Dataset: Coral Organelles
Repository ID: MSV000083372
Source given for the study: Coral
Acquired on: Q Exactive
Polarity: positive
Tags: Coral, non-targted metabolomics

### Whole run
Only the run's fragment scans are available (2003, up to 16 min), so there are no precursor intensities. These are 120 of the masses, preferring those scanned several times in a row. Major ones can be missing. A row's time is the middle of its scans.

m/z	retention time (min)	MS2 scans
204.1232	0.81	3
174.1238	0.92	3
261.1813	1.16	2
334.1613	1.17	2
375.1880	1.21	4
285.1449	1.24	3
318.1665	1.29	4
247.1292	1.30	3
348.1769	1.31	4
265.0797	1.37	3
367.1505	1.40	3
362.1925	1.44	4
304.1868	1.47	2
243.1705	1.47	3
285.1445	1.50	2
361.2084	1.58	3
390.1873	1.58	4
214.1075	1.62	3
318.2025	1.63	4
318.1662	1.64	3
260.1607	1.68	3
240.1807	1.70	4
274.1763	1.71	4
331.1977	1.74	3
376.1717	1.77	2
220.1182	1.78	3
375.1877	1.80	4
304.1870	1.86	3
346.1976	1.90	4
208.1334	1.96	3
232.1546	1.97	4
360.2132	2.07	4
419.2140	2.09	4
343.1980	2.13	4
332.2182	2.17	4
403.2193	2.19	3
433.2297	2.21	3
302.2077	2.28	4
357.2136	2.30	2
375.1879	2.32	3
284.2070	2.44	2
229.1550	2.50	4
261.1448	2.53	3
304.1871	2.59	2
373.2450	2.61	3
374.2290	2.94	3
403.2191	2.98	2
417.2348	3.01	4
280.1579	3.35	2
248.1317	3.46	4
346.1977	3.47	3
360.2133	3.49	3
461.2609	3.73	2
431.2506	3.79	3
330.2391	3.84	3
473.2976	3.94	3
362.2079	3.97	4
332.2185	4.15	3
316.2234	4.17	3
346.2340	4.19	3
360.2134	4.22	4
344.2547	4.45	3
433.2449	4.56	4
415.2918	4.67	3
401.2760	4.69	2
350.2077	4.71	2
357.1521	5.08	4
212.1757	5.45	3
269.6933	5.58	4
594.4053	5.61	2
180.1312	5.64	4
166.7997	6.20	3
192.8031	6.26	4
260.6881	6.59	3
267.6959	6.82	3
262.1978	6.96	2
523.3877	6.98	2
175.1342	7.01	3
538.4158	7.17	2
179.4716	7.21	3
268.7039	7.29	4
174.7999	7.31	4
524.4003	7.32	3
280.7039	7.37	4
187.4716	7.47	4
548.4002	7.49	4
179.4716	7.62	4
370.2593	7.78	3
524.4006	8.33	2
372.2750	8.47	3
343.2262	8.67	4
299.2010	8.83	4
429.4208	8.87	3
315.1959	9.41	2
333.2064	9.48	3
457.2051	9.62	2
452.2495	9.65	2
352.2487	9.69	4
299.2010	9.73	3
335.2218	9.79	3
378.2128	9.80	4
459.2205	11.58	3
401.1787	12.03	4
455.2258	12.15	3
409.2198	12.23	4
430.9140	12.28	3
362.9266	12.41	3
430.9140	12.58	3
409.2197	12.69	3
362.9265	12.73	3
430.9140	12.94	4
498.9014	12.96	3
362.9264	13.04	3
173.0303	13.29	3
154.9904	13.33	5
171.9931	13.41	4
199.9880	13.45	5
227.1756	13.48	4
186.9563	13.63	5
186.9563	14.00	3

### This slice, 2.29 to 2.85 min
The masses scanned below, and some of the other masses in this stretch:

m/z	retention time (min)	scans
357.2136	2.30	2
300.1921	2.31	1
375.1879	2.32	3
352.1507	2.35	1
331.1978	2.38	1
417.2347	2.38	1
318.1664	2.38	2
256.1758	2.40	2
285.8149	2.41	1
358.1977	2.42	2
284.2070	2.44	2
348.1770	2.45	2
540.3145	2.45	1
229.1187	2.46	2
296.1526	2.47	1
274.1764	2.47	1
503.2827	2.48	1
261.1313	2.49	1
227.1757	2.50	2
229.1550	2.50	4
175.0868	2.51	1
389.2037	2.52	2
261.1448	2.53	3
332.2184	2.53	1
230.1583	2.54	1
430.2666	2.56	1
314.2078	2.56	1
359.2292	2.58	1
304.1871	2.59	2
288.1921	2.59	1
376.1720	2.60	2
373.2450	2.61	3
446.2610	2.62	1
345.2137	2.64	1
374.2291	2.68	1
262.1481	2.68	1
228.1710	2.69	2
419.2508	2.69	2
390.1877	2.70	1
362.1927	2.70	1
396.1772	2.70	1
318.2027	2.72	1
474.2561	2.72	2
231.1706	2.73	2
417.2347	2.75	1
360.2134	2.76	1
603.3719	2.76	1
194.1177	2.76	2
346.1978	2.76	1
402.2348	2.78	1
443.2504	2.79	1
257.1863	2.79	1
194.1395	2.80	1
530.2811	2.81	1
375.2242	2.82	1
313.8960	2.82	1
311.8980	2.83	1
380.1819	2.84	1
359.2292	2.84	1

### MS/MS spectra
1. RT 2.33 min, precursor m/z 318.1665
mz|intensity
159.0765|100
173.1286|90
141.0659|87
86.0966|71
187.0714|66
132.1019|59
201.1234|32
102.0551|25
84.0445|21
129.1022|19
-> Ion C13H24N3O6+, likely [M+H]+ of C13H23N3O6; structure open.

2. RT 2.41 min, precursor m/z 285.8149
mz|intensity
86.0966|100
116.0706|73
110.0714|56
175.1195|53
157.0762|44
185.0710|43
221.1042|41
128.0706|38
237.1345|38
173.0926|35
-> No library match. No formula scored well.

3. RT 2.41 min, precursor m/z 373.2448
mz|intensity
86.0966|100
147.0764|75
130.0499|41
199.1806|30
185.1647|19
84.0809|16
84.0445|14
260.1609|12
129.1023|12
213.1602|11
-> Ion C17H33N4O5+, likely [M+H]+ of C17H32N4O5; structure open.

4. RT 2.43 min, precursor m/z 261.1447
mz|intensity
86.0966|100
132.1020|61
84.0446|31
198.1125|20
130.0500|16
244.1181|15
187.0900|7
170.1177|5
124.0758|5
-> gamma-Glutamylleucine, C11H20N2O5, [M+H]+, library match (level 2). SMILES CC(C)CC(N=C(O)CCC(N)C(=O)O)C(=O)O A positional isomer or stereoisomer could give the same spectrum. (Carboxylic acids and derivatives)

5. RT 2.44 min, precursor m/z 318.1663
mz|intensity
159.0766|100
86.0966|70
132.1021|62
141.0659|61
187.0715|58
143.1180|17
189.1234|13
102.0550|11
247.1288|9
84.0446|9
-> Ion C13H24N3O6+, likely [M+H]+ of C13H23N3O6; structure open.

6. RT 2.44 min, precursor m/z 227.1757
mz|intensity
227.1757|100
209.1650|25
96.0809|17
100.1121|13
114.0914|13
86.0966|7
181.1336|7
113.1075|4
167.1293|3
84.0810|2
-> The ion is C12H23N2O2+.

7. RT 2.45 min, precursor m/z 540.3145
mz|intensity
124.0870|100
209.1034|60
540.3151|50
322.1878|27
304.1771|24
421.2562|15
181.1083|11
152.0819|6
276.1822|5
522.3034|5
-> Ion C24H42N7O7+, likely [M+H]+ of C24H41N7O7; structure open.

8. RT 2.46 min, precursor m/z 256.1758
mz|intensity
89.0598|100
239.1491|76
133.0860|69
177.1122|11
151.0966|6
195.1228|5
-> pentaethylene glycol, OCCOCCOCCOCCOCCO; C10H22O6, [M+NH4]+. No standard was run. Class: Organooxygen compounds.
Structure candidates for C10H22O6 [M+NH4]+, most likely first: pentaethylene glycol, OCCOCCOCCOCCOCCO: 0.91 | something else: 0.09

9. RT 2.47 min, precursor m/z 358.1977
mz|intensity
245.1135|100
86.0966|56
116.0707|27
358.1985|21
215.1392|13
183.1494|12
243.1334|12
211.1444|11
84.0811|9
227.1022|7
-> Tentatively Ile-Pro-Glu, CCC(C)C(N)C(=O)N1CCCC1C(=O)NC(CCC(=O)O)C(=O)O or a related isomer (C16H27N3O6, [M+H]+).
Structure candidates for C16H27N3O6 [M+H]+, most likely first: Ile-Pro-Glu, CCC(C)C(N)C(=O)N1CCCC1C(=O)NC(CCC(=O)O)C(=O)O: 0.19 | Leu-Pro-Glu, CC(C)CC(N)C(=O)N1CCCC1C(=O)NC(CCC(=O)O)C(=O)O: 0.16 | something else: 0.65

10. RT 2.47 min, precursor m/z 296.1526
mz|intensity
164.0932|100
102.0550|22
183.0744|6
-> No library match. No formula scored well. By mass alone: 164.0932 C7H10N5+, 102.0550 C4H8NO2+.

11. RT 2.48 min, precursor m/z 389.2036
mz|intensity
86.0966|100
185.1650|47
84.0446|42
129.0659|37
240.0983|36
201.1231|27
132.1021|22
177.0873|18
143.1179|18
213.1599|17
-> Best ion formula, uncertain: C16H29N4O7+. The call may need more than this one scan.

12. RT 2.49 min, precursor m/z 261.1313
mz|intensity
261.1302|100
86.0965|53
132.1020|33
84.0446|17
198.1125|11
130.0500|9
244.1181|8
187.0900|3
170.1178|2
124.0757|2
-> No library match. No formula scored well. By mass alone: 132.1020 C6H14NO2+, 86.0965 C5H12N+, 84.0446 C4H6NO+.

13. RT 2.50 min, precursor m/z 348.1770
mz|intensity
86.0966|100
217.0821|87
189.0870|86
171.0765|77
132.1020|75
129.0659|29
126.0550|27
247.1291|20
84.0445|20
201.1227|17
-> Ion C14H26N3O7+, likely [M+H]+ of C14H25N3O7; structure open.

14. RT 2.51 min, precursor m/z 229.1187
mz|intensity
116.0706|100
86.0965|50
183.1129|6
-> Ion C10H17N2O4+, likely [M+H]+ of C10H16N2O4; structure open. Class: Carboxylic acids and derivatives.
Structure candidates for C10H16N2O4 [M+H]+, most likely first: Pyroglutamylvaline, CC(C)C(NC(=O)C1CCC(=O)N1)C(=O)O: 0.24 | Hydroxyprolyl-Proline, O=C(O)C1CCCN1C(=O)C1CC(O)CN1: 0.03 | CC(C)C(N)C(=O)N1C(=O)CCC1C(=O)O: 0.03 | something else: 0.70

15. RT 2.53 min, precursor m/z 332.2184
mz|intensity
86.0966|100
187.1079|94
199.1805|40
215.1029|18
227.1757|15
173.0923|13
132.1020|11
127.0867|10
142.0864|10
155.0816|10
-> Tentatively Leu-Ile-Ser, CCC(C)C(NC(=O)C(N)CC(C)C)C(=O)NC(CO)C(=O)O or a related isomer (C15H29N3O5, [M+H]+).

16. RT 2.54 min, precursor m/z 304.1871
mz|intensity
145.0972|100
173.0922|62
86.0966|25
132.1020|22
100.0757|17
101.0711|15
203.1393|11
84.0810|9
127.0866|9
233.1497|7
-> Ion C13H26N3O5+, likely [M+H]+ of C13H25N3O5; structure open. Class: Polypeptides.
Structure candidates for C13H25N3O5 [M+H]+, most likely first: Ala-Thr-Leu, CC(C)CC(NC(=O)C(NC(=O)C(C)N)C(C)O)C(=O)O: 0.10 | Thr-Ala-Leu, CC(C)CC(NC(=O)C(C)NC(=O)C(N)C(C)O)C(=O)O: 0.06 | Ala-Thr-Ile, CCC(C)C(NC(=O)C(NC(=O)C(C)N)C(C)O)C(=O)O: 0.04 | something else: 0.80

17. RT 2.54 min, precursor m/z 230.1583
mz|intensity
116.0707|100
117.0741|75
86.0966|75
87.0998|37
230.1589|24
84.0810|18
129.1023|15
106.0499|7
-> Tentatively H-Ile-Pro-OH, CCC(C)C(N)C(=O)N1CCCC1C(=O)O or a related isomer (C11H20N2O3, [M+H]+). Class: Carboxylic acids and derivatives. What was isolated is the M+1 isotope of that ion.

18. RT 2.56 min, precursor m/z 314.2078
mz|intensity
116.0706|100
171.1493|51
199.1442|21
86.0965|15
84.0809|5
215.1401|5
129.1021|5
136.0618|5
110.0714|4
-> Tentatively Val-Val-Pro, CC(C)C(N)C(=O)NC(C(=O)N1CCCC1C(=O)O)C(C)C or a related isomer (C15H27N3O4, [M+H]+). Class: Carboxylic acids and derivatives.

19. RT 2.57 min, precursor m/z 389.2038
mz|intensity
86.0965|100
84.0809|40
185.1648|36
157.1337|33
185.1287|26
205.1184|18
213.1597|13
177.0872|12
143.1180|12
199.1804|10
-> Ion C16H29N4O7+, likely [M+H]+ of C16H28N4O7; structure open. Class: Polypeptides.

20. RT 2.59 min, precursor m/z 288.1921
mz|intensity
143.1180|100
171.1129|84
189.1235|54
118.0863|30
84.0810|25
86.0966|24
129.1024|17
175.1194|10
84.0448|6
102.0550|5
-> Best ion formula, uncertain: C13H26N3O4+. The call may need more than this one scan.
Structure candidates for C13H25N3O4 [M+H]+, most likely first: CC(=O)NC(CCCCN)C(=O)NC(C(=O)O)C(C)C (in silico): 0.12 | something else: 0.88

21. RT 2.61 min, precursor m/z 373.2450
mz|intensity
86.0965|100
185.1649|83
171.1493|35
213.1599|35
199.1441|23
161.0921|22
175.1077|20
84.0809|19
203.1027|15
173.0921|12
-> Ion C17H33N4O5+, likely [M+H]+ of C17H32N4O5; structure open. Class: Polypeptides.
Structure candidates for C17H32N4O5 [M+H]+, most likely first: CC(C)CC(N)C(=O)NC(C(=O)NC(C)C(=O)NC(C)C(=O)O)C(C)C (in silico): 0.04 | CC(C)CC(NC(=O)C(N)C(C)C)C(=O)NC(C)C(=O)NC(C)C(=O)O (in silico): 0.04 | CCC(C)C(NC(=O)C(N)C(C)C)C(=O)NC(C)C(=O)NC(C)C(=O)O (in silico): 0.03 | something else: 0.89

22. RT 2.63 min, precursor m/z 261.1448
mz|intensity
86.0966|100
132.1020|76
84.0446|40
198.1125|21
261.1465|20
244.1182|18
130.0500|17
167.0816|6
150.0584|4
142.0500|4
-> The ion is C11H21N2O5+. Possibly formed in the source.

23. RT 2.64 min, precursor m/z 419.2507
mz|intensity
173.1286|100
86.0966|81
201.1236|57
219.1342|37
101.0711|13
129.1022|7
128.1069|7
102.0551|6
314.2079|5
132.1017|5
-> Ion C18H35N4O7+, likely [M+H]+ of C18H34N4O7; structure open. Class: Polypeptides.

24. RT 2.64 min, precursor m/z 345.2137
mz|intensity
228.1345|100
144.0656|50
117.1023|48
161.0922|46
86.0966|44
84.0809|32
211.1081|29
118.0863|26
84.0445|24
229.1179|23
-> Tentatively Val-Gln-Val, CC(C)C(N)C(=O)NC(CCC(N)=O)C(=O)NC(C(=O)O)C(C)C or a related isomer (C15H28N4O5, [M+H]+).
Structure candidates for C15H28N4O5 [M+H]+, most likely first: Val-Gln-Val, CC(C)C(N)C(=O)NC(CCC(N)=O)C(=O)NC(C(=O)O)C(C)C: 0.18 | something else: 0.82

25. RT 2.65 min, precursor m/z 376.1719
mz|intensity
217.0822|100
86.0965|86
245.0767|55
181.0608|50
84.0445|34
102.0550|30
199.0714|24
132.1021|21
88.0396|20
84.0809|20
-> Ion C15H26N3O8+, likely [M+H]+ of C15H25N3O8; structure open. Class: Polypeptides.
Structure candidates for C15H25N3O8 [M+H]+, most likely first: Asp-Glu-Leu, CC(C)CC(NC(=O)C(CCC(=O)O)NC(=O)C(N)CC(=O)O)C(=O)O: 0.10 | Asp-Glu-Ile, CCC(C)C(NC(=O)C(CCC(=O)O)NC(=O)C(N)CC(=O)O)C(=O)O: 0.07 | Glu-Asp-Ile, CCC(C)C(NC(=O)C(CC(=O)O)NC(=O)C(N)CCC(=O)O)C(=O)O: 0.04 | something else: 0.79

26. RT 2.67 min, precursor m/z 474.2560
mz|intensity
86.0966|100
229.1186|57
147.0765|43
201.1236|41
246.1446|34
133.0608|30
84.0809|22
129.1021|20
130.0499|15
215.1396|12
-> The ion is C20H36N5O8+.

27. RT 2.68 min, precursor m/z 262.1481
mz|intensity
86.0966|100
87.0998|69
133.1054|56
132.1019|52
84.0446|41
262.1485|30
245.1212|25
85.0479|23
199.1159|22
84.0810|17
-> Tentatively gamma-Glutamylleucine, CC(C)CC(NC(=O)CCC(N)C(=O)O)C(=O)O or a related isomer (C11H20N2O5, [M+H]+). Class: Carboxylic acids and derivatives. What was isolated is the M+1 isotope of that ion.

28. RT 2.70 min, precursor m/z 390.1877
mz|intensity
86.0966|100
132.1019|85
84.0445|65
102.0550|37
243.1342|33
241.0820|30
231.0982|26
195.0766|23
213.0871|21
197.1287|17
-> Tentatively Glu-Glu-Leu, CC(C)CC(NC(=O)C(CCC(=O)O)NC(=O)C(N)CCC(=O)O)C(=O)O or a related isomer (C16H27N3O8, [M+H]+). Class: Polypeptides.
Structure candidates for C16H27N3O8 [M+H]+, most likely first: Glu-Glu-Leu, CC(C)CC(NC(=O)C(CCC(=O)O)NC(=O)C(N)CCC(=O)O)C(=O)O: 0.34 | Glu-Glu-Ile, CCC(C)C(NC(=O)C(CCC(=O)O)NC(=O)C(N)CCC(=O)O)C(=O)O: 0.10 | something else: 0.56

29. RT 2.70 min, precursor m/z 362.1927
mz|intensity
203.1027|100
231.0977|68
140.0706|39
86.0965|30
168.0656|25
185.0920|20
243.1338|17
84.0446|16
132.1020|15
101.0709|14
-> Ion C15H28N3O7+, likely [M+H]+ of C15H27N3O7; structure open.
Structure candidates for C15H27N3O7 [M+H]+, most likely first: Thr-Glu-Leu, CC(C)CC(NC(=O)C(CCC(=O)O)NC(=O)C(N)C(C)O)C(=O)O: 0.25 | Thr-Glu-Ile, CCC(C)C(NC(=O)C(CCC(=O)O)NC(=O)C(N)C(C)O)C(=O)O: 0.09 | something else: 0.66

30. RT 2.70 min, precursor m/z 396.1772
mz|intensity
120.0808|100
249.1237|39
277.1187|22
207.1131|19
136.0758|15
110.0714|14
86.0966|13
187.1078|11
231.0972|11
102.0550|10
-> Tentatively Phe-Glu-Thr, CC(O)C(NC(=O)C(CCC(=O)O)NC(=O)C(N)Cc1ccccc1)C(=O)O or a related isomer (C18H25N3O7, [M+H]+).
Structure candidates for C18H25N3O7 [M+H]+, most likely first: Phe-Glu-Thr, CC(O)C(NC(=O)C(CCC(=O)O)NC(=O)C(N)Cc1ccccc1)C(=O)O: 0.40 | Glu-Phe-Thr, CC(O)C(NC(=O)C(Cc1ccccc1)NC(=O)C(N)CCC(=O)O)C(=O)O: 0.20 | something else: 0.40

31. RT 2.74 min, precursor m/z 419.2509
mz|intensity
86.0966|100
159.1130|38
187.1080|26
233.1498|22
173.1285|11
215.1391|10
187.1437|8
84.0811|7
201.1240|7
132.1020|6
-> Ion C18H35N4O7+, likely [M+H]+ of C18H34N4O7; structure open. Class: Polypeptides. This scan alone may not settle the call.

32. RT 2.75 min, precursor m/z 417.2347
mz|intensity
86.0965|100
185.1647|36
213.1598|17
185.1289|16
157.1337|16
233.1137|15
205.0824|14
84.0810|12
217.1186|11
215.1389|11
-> Ion C18H33N4O7+, likely [M+H]+ of C18H32N4O7; structure open. Class: Polypeptides.

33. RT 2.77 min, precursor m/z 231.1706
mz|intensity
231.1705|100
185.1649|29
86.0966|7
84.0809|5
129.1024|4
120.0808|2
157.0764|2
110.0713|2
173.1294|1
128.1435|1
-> Ion C11H23N2O3+, likely [M+H]+ of C11H22N2O3; structure open.
Structure candidates for C11H22N2O3 [M+H]+, most likely first: CCCCNCC(=O)NC(C(=O)O)C(C)C: 0.26 | Leucylvaline, CC(C)CC(N)C(=O)NC(C(=O)O)C(C)C: 0.03 | CC(C)CC(NC(=O)CNC(C)C)C(=O)O: 0.03 | Valylleucine, CC(C)CC(NC(=O)C(N)C(C)C)C(=O)O: 0.03 | something else: 0.65

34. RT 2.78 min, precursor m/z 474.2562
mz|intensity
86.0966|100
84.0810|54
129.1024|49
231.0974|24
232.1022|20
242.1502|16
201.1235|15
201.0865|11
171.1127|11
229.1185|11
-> Best ion formula, uncertain: C20H36N5O8+.

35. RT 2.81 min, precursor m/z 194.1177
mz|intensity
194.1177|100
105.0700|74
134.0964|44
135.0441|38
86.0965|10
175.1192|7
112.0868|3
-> Ion C11H16NO2+, likely [M+H]+ of C11H15NO2; structure open.
Structure candidates for C11H15NO2 [M+H]+, most likely first: 3-(2-phenylethylamino)propanoic acid, O=C(O)CCNCCc1ccccc1: 0.34 | something else: 0.66

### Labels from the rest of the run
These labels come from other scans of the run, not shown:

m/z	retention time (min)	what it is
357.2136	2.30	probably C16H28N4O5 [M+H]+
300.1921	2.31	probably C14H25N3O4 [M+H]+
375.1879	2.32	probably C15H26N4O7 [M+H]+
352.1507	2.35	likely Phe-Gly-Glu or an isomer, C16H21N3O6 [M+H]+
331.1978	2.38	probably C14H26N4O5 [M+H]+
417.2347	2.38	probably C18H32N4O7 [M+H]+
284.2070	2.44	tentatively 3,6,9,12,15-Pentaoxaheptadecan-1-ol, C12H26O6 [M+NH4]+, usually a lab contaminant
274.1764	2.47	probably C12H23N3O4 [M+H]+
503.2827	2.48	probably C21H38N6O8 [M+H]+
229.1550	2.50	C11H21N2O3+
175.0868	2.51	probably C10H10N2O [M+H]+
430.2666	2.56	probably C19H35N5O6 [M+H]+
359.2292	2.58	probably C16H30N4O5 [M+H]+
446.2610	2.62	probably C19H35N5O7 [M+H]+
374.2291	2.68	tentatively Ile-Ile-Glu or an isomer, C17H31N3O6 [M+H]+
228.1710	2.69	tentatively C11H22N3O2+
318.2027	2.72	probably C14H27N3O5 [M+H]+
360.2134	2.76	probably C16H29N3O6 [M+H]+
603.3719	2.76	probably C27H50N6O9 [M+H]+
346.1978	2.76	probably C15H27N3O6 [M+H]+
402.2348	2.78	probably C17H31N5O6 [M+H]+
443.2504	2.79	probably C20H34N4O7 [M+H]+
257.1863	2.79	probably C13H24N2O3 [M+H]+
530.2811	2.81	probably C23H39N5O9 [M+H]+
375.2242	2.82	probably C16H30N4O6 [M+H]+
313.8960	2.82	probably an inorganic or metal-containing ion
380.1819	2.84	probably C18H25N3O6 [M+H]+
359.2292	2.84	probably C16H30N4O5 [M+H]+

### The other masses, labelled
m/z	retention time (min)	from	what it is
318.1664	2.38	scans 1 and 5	probably C13H23N3O6 [M+H]+
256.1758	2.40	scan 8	pentaethylene glycol, C10H22O6 [M+NH4]+, usually a lab contaminant
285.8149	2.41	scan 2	unknown
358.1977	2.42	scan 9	tentatively Ile-Pro-Glu or an isomer, C16H27N3O6 [M+H]+
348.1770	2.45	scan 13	probably C14H25N3O7 [M+H]+
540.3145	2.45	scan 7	probably C24H41N7O7 [M+H]+
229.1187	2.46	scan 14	probably C10H16N2O4 [M+H]+
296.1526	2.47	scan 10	unknown
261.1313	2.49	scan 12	unknown
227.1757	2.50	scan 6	C12H23N2O2+
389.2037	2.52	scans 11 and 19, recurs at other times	probably C16H28N4O7 [M+H]+ (perhaps background, or a peak's tail)
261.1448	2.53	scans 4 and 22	putatively gamma-Glutamylleucine or an isomer, C11H20N2O5 [M+H]+
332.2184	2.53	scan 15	tentatively Leu-Ile-Ser or an isomer, C15H29N3O5 [M+H]+
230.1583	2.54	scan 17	perhaps an isotope peak of C11H21N2O3+
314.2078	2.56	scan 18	tentatively Val-Val-Pro or an isomer, C15H27N3O4 [M+H]+
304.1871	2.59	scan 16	probably C13H25N3O5 [M+H]+
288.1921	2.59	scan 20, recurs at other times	tentatively C13H26N3O4+ (perhaps background, or a peak's tail)
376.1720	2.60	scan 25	probably C15H25N3O8 [M+H]+
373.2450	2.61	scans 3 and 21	probably C17H32N4O5 [M+H]+
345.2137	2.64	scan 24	tentatively Val-Gln-Val or an isomer, C15H28N4O5 [M+H]+
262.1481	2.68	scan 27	perhaps an isotope peak of C11H21N2O5+
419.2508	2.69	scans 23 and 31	probably C18H34N4O7 [M+H]+
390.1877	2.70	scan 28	tentatively Glu-Glu-Leu or an isomer, C16H27N3O8 [M+H]+
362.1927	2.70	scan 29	probably C15H27N3O7 [M+H]+
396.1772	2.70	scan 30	tentatively Phe-Glu-Thr or an isomer, C18H25N3O7 [M+H]+
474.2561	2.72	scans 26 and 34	C20H36N5O8+
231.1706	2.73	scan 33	probably C11H22N2O3 [M+H]+
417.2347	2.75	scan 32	probably C18H32N4O7 [M+H]+
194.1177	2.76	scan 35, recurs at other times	probably C11H15NO2 [M+H]+ (perhaps background, or a peak's tail)
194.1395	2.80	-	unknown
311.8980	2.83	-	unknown